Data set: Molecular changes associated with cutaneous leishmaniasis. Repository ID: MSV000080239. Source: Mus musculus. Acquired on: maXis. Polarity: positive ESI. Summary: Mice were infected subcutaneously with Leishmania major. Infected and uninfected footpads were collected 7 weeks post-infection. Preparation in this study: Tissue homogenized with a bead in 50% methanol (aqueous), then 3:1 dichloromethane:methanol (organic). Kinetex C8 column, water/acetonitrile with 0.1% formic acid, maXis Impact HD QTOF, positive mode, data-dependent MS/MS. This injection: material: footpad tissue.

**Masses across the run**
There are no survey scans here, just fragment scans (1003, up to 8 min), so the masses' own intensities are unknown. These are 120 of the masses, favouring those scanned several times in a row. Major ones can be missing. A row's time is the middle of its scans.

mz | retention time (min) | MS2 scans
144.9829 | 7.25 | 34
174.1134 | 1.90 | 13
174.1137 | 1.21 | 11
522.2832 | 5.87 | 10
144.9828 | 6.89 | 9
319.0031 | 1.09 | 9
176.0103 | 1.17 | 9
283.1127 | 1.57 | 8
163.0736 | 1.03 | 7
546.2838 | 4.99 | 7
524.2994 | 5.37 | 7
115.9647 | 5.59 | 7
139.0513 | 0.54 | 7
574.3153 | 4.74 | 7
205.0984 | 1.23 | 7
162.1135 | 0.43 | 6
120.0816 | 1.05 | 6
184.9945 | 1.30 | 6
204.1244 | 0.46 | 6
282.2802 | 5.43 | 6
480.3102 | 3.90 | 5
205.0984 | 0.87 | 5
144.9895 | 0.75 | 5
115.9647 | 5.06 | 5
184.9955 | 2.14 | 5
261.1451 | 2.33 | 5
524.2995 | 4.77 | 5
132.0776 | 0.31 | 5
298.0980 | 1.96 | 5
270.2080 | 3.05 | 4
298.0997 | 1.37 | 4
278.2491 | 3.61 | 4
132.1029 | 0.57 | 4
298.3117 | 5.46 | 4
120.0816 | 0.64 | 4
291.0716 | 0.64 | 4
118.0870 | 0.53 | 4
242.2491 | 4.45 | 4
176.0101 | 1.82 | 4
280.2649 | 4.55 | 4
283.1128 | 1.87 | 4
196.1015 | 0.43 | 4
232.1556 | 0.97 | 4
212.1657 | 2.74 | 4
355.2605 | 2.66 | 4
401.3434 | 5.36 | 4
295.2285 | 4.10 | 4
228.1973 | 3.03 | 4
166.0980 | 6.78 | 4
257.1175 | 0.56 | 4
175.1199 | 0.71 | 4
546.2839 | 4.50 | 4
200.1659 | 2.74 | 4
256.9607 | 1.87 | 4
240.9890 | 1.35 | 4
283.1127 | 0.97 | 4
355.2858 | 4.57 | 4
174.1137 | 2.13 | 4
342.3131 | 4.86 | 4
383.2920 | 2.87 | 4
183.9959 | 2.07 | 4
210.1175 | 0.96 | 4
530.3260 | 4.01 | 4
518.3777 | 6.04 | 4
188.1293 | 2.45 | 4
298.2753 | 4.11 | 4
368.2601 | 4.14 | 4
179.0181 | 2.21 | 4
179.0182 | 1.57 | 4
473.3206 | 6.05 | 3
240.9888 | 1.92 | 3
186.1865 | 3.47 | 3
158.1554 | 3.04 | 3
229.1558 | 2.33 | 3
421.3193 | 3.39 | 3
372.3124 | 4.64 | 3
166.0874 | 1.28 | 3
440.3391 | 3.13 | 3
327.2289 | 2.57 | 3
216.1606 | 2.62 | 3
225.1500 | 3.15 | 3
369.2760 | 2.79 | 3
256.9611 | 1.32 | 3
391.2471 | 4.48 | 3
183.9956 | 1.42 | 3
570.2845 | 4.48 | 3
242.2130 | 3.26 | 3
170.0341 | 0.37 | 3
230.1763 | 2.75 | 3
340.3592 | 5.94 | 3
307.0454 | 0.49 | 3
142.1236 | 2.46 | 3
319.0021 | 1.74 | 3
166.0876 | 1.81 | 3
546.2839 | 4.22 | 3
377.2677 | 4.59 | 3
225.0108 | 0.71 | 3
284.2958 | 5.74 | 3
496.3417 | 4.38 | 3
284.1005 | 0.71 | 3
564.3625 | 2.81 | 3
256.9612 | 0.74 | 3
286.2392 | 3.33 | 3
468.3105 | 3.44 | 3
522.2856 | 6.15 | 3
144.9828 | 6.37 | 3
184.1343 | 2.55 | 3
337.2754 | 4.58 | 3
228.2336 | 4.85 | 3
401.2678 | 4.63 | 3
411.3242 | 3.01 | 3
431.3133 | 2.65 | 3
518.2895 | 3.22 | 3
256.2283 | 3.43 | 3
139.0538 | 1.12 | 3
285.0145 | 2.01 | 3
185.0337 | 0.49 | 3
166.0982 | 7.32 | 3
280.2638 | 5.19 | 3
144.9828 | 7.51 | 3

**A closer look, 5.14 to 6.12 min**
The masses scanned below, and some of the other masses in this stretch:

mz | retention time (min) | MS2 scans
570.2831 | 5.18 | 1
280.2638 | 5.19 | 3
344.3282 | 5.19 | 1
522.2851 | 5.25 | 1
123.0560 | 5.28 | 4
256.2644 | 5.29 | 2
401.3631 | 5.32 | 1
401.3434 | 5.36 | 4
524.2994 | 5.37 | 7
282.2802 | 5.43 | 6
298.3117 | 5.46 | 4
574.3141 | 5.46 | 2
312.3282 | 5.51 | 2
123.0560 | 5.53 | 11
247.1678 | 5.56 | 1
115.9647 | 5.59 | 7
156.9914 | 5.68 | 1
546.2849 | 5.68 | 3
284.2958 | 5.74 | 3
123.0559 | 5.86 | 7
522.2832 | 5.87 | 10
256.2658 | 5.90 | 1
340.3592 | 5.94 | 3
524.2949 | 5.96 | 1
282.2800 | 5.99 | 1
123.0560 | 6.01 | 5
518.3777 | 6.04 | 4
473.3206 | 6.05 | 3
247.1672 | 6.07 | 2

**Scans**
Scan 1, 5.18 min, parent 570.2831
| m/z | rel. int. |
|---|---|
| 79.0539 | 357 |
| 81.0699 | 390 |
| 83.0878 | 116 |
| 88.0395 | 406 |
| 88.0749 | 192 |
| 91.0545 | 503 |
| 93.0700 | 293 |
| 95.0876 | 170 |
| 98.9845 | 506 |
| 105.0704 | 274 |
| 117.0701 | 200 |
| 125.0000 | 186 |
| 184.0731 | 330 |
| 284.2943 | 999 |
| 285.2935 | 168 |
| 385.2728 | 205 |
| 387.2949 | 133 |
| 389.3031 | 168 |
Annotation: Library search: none. Ranked ion formulas (unconfirmed): C28H45NO9P+ 0.26. Low-mass fragments fit 95.0876 C7H11+, 88.0749 C4H10NO+, 88.0395 C3H6NO2+.

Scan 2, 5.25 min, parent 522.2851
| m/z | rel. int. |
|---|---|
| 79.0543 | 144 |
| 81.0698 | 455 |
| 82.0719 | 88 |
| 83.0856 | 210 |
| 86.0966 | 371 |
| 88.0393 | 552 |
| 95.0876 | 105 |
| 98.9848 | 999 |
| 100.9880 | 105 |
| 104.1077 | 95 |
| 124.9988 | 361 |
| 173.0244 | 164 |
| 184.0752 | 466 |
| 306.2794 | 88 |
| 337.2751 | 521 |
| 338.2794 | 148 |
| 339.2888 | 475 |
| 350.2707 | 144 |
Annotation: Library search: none. No formula scored well. Low-mass fragments fit 104.1077 C5H14NO+, 95.0876 C7H11+, 88.0393 C3H6NO2+, 86.0966 C5H12N+, 83.0856 C6H11+.

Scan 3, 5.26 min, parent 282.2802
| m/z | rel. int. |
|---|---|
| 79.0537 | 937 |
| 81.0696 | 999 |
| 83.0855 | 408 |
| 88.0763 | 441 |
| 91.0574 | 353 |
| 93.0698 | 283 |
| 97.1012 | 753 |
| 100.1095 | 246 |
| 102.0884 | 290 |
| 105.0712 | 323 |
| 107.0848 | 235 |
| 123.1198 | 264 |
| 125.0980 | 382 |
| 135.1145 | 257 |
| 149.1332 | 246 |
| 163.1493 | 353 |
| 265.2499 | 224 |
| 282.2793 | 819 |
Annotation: The ion is C18H36NO+. (p = 0.96).
Peaks:
282.2793 = precursor
149.1332 = C11H17+
125.0980 = C8H13O+
107.0848 = C8H11+
105.0712 = C8H9+
97.1012 = C7H13+
93.0698 = C7H9+
88.0763 = C4H10NO+
83.0855 = C6H11+
81.0696 = C6H9+
79.0537 = C6H7+

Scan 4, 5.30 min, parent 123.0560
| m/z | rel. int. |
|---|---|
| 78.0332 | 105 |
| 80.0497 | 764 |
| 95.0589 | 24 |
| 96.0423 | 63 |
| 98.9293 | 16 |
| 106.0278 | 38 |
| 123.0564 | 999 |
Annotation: The ion is C6H7N2O+. (p = 1.00). Class: Pyridines and derivatives.
Peaks:
123.0564 = precursor
106.0278 = C6H4NO+ (NH3 lost)
80.0497 = C5H6N+ (HNCO lost)
78.0332 = C5H4N+ (CH3NO lost)

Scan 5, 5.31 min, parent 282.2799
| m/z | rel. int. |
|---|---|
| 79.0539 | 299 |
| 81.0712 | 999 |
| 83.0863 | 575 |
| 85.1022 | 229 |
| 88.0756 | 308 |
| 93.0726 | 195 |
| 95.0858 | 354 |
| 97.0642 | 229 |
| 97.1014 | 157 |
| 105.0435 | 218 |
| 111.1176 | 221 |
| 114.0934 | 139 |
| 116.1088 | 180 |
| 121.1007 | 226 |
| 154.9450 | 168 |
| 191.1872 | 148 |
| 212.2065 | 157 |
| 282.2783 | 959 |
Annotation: The ion is C18H36NO+. (p = 0.91).
Peaks:
282.2783 = precursor
121.1007 = C9H13+
116.1088 = C6H14NO+
114.0934 = C6H12NO+
111.1176 = C8H15+
97.1014 = C7H13+
97.0642 = C6H9O+
95.0858 = C7H11+
88.0756 = C4H10NO+
85.1022 = C6H13+
83.0863 = C6H11+
81.0712 = C6H9+
79.0539 = C6H7+

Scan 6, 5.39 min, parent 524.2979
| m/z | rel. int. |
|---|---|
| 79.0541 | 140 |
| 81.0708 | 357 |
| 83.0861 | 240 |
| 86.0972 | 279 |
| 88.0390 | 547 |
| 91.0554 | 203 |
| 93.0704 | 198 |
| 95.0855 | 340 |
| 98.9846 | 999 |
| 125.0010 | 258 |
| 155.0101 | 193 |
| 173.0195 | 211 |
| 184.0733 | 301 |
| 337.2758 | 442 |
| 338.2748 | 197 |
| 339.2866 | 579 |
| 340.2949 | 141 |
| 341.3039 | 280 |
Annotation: A weak lead: LPS 18:1, C24H46NO9P, [M+H]+. (p = 0.59).
Peaks:
341.3039 = C21H41O3+
339.2866 = C21H39O3+
337.2758 = C21H37O3+
184.0733 = C5H15NO4P+
173.0195 = C3H10O6P+
155.0101 = C3H8O5P+
125.0010 = C2H6O4P+
98.9846 = H4O4P+
95.0855 = C7H11+
93.0704 = C7H9+
91.0554 = C7H7+
88.0390 = C3H6NO2+
86.0972 = C5H12N+
83.0861 = C6H11+
81.0708 = C6H9+
79.0541 = C6H7+

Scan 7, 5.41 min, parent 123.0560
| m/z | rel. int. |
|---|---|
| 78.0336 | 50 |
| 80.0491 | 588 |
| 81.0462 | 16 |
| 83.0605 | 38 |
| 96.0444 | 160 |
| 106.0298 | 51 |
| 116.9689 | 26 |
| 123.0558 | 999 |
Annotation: The ion is C6H7N2O+. (p = 1.00). Class: Pyridines and derivatives.
Peaks:
123.0558 = precursor
106.0298 = C6H4NO+ (NH3 lost)
96.0444 = C5H6NO+ (HCN lost)
80.0491 = C5H6N+ (HNCO lost)
78.0336 = C5H4N+ (CH3NO lost)

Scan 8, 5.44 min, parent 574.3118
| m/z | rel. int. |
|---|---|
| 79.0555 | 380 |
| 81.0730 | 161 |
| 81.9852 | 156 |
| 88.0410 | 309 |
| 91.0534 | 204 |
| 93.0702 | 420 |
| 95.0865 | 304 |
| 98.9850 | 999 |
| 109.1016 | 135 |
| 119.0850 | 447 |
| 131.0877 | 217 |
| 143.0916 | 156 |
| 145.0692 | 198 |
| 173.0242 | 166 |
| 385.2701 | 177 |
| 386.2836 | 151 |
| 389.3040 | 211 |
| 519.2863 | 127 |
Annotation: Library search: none. No formula scored well. Low-mass fragments fit 95.0865 C7H11+, 88.0410 C3H6NO2+, 79.0555 C6H7+.

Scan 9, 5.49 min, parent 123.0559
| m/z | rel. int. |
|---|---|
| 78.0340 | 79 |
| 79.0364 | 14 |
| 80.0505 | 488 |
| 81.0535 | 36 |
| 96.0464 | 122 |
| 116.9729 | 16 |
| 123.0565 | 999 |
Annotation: [M+H]+ of C6H6N2O: Nicotinamide, NC(=O)c1cccnc1. (p = 0.90). Class: Pyridines and derivatives.
Peaks:
123.0565 = precursor
96.0464 = C5H6NO+ (HCN lost)
80.0505 = C5H6N+ (HNCO lost)
78.0340 = C5H4N+ (CH3NO lost)
Structure candidates for C6H6N2O [M+H]+, most likely first:
Nicotinamide, NC(=O)c1cccnc1, p=90%
something else, p=10%

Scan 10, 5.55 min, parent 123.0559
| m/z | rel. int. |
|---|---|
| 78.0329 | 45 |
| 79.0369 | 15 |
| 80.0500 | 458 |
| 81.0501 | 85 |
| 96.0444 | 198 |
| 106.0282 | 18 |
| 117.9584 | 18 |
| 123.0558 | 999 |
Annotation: [M+H]+ of C6H6N2O: Nicotinamide, NC(=O)c1cccnc1. (p = 0.90). Class: Pyridines and derivatives.
Peaks:
123.0558 = precursor
106.0282 = C6H4NO+ (NH3 lost)
96.0444 = C5H6NO+ (HCN lost)
80.0500 = C5H6N+ (HNCO lost)
78.0329 = C5H4N+ (CH3NO lost)
Structure candidates for C6H6N2O [M+H]+, most likely first:
Nicotinamide, NC(=O)c1cccnc1, p=90%
something else, p=10%

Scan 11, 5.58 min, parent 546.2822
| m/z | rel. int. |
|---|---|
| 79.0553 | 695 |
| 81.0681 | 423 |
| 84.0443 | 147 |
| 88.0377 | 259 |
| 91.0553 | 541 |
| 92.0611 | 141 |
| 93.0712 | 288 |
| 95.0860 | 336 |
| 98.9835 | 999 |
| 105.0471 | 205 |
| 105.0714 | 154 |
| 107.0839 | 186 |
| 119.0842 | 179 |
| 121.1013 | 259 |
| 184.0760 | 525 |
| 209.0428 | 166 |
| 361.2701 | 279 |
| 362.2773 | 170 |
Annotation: A weak lead: LPS 18:1, C24H46NO9P, [M+Na]+. This ion alone may not settle the call. (p = 0.68).
Peaks:
184.0760 = C12H10NO+
121.1013 = C9H13+
105.0714 = C8H9+
95.0860 = C7H11+
93.0712 = C7H9+
91.0553 = C7H7+
88.0377 = C3H6NO2+
84.0443 = C4H6NO+
79.0553 = C6H7+

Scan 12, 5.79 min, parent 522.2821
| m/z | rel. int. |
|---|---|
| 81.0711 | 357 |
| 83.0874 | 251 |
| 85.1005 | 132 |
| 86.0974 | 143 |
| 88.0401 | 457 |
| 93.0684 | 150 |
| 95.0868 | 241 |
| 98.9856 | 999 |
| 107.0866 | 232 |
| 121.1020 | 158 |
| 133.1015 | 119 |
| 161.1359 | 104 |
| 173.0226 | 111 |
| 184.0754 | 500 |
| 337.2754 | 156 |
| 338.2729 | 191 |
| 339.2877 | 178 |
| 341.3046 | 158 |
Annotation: A weak lead: LPS 18:2, C24H44NO9P, [M+H]+. (p = 0.58).
Peaks:
341.3046 = C21H41O3+
339.2877 = C21H39O3+
337.2754 = C21H37O3+
133.1015 = C10H13+
121.1020 = C9H13+
107.0866 = C8H11+
98.9856 = H4O4P+
95.0868 = C7H11+
93.0684 = C7H9+
88.0401 = C3H6NO2+
86.0974 = C5H12N+
85.1005 = C6H13+
83.0874 = C6H11+
81.0711 = C6H9+

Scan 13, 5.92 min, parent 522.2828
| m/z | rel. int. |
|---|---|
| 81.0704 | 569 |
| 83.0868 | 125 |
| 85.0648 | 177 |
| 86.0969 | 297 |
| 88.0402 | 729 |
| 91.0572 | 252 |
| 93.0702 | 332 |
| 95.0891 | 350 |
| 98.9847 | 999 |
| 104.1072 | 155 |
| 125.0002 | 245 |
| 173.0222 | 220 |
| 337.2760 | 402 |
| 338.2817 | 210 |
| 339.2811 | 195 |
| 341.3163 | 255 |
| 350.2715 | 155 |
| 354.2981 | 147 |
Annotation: A weak lead: LPS 18:2, C24H44NO9P, [M+H]+. (p = 0.59).
Peaks:
354.2981 = C21H40NO3+
350.2715 = C21H36NO3+
338.2817 = C17H41NO3P+
337.2760 = C21H37O3+
125.0002 = C2H6O4P+
104.1072 = C5H14NO+
98.9847 = H4O4P+
93.0702 = C7H9+
88.0402 = C3H6NO2+
86.0969 = C5H12N+
85.0648 = C5H9O+
83.0868 = C6H11+
81.0704 = C6H9+

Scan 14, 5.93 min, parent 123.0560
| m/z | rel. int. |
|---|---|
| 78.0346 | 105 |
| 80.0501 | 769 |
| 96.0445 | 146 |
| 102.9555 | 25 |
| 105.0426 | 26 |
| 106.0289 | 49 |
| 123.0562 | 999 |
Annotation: [M+H]+ of C6H6N2O, probably Nicotinamide, NC(=O)c1cccnc1. (p = 0.90). Class: Pyridines and derivatives.
Peaks:
123.0562 = precursor
106.0289 = C6H4NO+ (NH3 lost)
96.0445 = C5H6NO+ (HCN lost)
80.0501 = C5H6N+ (HNCO lost)
78.0346 = C5H4N+ (CH3NO lost)
Structure candidates for C6H6N2O [M+H]+, most likely first:
Nicotinamide, NC(=O)c1cccnc1, p=90%
something else, p=10%

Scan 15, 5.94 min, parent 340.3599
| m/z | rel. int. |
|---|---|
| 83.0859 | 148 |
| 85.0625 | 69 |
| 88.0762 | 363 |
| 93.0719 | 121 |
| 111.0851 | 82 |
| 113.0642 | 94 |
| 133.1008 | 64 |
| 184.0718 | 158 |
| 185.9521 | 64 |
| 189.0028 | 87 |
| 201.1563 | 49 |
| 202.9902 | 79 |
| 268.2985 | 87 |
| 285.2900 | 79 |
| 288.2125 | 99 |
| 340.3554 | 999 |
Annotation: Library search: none. No formula scored well. Low-mass fragments fit 93.0719 C7H9+, 88.0762 C4H10NO+, 83.0859 C6H11+.

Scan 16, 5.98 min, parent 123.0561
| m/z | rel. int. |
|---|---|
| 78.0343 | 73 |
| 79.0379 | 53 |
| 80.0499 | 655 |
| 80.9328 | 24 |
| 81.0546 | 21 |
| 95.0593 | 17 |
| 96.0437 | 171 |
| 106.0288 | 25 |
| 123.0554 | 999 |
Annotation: [M+H]+ of C6H6N2O: Nicotinamide, NC(=O)c1cccnc1. (p = 0.90). Class: Pyridines and derivatives.
Peaks:
123.0554 = precursor
96.0437 = C5H6NO+ (HCN lost)
80.0499 = C5H6N+ (HNCO lost)
78.0343 = C5H4N+ (CH3NO lost)
Structure candidates for C6H6N2O [M+H]+, most likely first:
Nicotinamide, NC(=O)c1cccnc1, p=90%
something else, p=10%

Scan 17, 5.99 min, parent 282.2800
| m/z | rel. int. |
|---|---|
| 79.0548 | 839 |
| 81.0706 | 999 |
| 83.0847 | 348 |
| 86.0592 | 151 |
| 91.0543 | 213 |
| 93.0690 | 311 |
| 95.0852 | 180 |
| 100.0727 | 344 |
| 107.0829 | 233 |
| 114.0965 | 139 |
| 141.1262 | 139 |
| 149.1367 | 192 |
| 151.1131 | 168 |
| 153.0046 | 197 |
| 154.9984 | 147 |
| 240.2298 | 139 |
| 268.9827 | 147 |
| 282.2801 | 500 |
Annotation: The ion is C18H36NO+. (p = 0.96).
Peaks:
282.2801 = precursor
240.2298 = C15H30NO+ (C3H6 lost)
151.1131 = C10H15O+
141.1262 = C9H17O+
95.0852 = C7H11+
93.0690 = C7H9+
91.0543 = C7H7+
86.0592 = C4H8NO+
83.0847 = C6H11+
81.0706 = C6H9+
79.0548 = C6H7+

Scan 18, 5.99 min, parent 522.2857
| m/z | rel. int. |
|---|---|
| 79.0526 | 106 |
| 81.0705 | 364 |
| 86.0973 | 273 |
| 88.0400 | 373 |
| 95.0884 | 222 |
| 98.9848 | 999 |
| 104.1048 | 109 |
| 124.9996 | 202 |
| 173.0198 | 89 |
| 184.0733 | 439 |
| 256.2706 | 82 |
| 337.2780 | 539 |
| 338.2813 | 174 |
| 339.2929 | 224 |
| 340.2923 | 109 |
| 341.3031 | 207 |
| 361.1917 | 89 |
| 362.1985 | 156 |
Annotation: Best ion formula, uncertain: C24H45NO9P+. (p = 0.60). Class: Glycerophospholipids.
Peaks:
362.1985 = C13H33NO8P+
361.1917 = C21H30O3P+
341.3031 = C21H41O3+
339.2929 = C21H39O3+
337.2780 = C21H37O3+
184.0733 = C5H15NO4P+
173.0198 = C3H10O6P+
124.9996 = C2H6O4P+
98.9848 = H4O4P+
88.0400 = C3H6NO2+
86.0973 = C5H12N+
81.0705 = C6H9+
79.0526 = C6H7+

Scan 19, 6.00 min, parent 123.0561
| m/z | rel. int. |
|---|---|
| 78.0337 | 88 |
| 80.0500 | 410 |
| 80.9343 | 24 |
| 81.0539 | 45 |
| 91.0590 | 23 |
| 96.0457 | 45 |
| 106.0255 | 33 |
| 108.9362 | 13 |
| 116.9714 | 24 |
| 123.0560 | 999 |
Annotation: [M+H]+ of C6H6N2O, probably Nicotinamide, NC(=O)c1cccnc1. (p = 0.89). Class: Pyridines and derivatives.
Peaks:
123.0560 = precursor
96.0457 = C5H6NO+ (HCN lost)
80.0500 = C5H6N+ (HNCO lost)
78.0337 = C5H4N+ (CH3NO lost)
Structure candidates for C6H6N2O [M+H]+, most likely first:
Nicotinamide, NC(=O)c1cccnc1, p=89%
something else, p=11%

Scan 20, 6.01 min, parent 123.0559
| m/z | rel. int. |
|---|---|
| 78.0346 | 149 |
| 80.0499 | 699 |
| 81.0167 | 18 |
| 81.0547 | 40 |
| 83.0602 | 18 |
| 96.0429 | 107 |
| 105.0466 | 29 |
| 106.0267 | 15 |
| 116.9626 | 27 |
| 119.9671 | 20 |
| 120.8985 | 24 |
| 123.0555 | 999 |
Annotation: [M+H]+ of C6H6N2O, probably Nicotinamide, NC(=O)c1cccnc1. (p = 0.90). Class: Pyridines and derivatives.
Peaks:
123.0555 = precursor
105.0466 = C6H5N2+ (H2O lost)
96.0429 = C5H6NO+ (HCN lost)
80.0499 = C5H6N+ (HNCO lost)
78.0346 = C5H4N+ (CH3NO lost)
Structure candidates for C6H6N2O [M+H]+, most likely first:
Nicotinamide, NC(=O)c1cccnc1, p=90%
something else, p=10%

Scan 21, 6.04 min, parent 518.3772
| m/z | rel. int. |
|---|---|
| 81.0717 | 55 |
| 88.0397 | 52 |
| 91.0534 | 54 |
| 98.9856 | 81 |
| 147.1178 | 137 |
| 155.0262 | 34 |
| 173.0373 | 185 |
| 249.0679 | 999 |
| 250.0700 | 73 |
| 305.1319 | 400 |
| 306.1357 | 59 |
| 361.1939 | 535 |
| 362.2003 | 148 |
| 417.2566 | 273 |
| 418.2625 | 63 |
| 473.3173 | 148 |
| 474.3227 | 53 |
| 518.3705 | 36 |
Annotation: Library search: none. No formula scored well. Mass differences fit C2H7N to 473.3173. Low-mass fragments fit 88.0397 C3H6NO2+, 81.0717 C6H9+.

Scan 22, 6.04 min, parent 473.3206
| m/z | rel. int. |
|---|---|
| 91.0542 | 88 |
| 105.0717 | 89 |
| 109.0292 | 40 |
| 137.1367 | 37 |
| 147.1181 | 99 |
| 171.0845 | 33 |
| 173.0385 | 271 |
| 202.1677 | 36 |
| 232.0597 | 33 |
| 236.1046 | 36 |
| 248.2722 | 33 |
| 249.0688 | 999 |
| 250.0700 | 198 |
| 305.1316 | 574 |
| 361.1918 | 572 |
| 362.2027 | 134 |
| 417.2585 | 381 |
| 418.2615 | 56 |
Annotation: Likely formula C29H45O3P ([M+H]+, ion C29H46O3P+). (p = 0.89). Class: Benzene and substituted derivatives.
Peaks:
417.2585 = C25H38O3P+ (C4H8 lost)
361.1918 = C21H30O3P+
305.1316 = C17H22O3P+
147.1181 = C11H15+
105.0717 = C8H9+
91.0542 = C7H7+
Structure candidates for C29H45O3P [M+H]+, most likely first:
CC(C)(C)c1ccc(OP(C)(=O)Oc2ccc(C(C)(C)C)cc2C(C)(C)C)c(C(C)(C)C)c1, p=25%
bis(2,4-ditert-butylphenyl) methyl phosphite, COP(Oc1ccc(C(C)(C)C)cc1C(C)(C)C)Oc1ccc(C(C)(C)C)cc1C(C)(C)C, p=14%
Cc1cc(C(C)(C)C)c(OP(O)Oc2ccc(C(C)(C)C)cc2C(C)(C)C)c(C(C)(C)C)c1, p=11%
something else, p=50%

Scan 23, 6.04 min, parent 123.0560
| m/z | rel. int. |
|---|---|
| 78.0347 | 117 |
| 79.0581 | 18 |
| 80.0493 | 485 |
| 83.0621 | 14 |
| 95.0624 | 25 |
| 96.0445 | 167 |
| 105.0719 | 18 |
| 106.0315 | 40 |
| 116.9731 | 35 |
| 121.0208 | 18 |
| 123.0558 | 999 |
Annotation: [M+H]+ of C6H6N2O, probably Nicotinamide, NC(=O)c1cccnc1. (p = 0.81). Class: Pyridines and derivatives. This scan alone may not settle the call.
Peaks:
123.0558 = precursor
96.0445 = C5H6NO+ (HCN lost)
95.0624 = C5H7N2+ (CO lost)
80.0493 = C5H6N+ (HNCO lost)
78.0347 = C5H4N+ (CH3NO lost)
Structure candidates for C6H6N2O [M+H]+, most likely first:
Nicotinamide, NC(=O)c1cccnc1, p=81%
something else, p=19%

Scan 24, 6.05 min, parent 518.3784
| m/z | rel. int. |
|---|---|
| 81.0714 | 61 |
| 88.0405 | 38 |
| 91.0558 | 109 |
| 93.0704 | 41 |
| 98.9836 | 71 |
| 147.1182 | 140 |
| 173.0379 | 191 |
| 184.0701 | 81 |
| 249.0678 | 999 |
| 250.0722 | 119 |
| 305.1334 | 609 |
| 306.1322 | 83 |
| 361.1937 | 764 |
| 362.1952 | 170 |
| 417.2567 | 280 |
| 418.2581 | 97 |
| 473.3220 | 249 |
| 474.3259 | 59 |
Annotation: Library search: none. No formula scored well. Mass differences fit C2H7N to 473.3220. Low-mass fragments fit 81.0714 C6H9+.

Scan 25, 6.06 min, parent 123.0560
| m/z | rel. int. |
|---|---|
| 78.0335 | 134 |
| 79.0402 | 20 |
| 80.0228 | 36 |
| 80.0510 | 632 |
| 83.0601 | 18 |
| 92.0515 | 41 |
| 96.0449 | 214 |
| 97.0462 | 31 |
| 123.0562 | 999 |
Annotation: [M+H]+ of C6H6N2O, probably Nicotinamide, NC(=O)c1cccnc1. (p = 0.89). Class: Pyridines and derivatives.
Peaks:
123.0562 = precursor
96.0449 = C5H6NO+ (HCN lost)
80.0510 = C5H6N+ (HNCO lost)
78.0335 = C5H4N+ (CH3NO lost)
Structure candidates for C6H6N2O [M+H]+, most likely first:
Nicotinamide, NC(=O)c1cccnc1, p=89%
something else, p=11%

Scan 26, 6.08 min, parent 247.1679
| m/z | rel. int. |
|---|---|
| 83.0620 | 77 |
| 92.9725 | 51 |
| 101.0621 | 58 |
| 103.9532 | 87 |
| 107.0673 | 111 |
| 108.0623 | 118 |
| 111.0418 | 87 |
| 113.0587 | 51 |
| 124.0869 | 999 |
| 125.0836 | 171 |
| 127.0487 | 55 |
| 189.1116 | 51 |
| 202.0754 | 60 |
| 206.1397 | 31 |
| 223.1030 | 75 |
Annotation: Best ion formula, uncertain: C12H19N6+. (p = 0.63).
Peaks:
189.1116 = C10H13N4+ (C2H6N2 lost)
125.0836 = C5H9N4+
124.0869 = C6H10N3+
83.0620 = C4H7N2+

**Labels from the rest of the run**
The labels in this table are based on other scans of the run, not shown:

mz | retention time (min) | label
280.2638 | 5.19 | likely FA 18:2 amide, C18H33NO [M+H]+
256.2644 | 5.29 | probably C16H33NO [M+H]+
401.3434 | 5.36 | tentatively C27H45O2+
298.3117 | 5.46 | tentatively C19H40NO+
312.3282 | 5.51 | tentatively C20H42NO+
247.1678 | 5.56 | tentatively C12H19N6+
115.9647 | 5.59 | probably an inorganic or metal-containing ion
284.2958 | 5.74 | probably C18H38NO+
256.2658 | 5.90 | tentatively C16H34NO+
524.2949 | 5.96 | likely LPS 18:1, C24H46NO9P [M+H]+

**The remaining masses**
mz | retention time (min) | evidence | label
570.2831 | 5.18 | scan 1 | unknown
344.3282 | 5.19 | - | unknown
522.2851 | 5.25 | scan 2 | unknown
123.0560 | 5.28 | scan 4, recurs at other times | C6H7N2O+ (perhaps background, or a peak's tail)
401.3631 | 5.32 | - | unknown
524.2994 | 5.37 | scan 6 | tentatively LPS 18:1, C24H46NO9P [M+H]+
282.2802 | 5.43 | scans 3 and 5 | C18H36NO+
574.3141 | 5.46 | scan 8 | unknown
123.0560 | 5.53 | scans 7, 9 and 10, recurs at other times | Nicotinamide, C6H6N2O [M+H]+ (perhaps background, or a peak's tail)
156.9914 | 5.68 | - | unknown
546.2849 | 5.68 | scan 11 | tentatively LPS 18:1, C24H46NO9P [M+Na]+
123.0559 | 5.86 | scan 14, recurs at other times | likely Nicotinamide, C6H6N2O [M+H]+ (perhaps background, or a peak's tail)
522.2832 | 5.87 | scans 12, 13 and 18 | tentatively LPS 18:2, C24H44NO9P [M+H]+
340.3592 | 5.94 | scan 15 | unknown
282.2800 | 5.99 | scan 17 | C18H36NO+
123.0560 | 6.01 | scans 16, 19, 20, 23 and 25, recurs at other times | Nicotinamide, C6H6N2O [M+H]+ (perhaps background, or a peak's tail)
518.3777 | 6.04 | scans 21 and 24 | unknown
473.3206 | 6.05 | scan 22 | probably C29H45O3P [M+H]+
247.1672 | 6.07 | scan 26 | tentatively C12H19N6+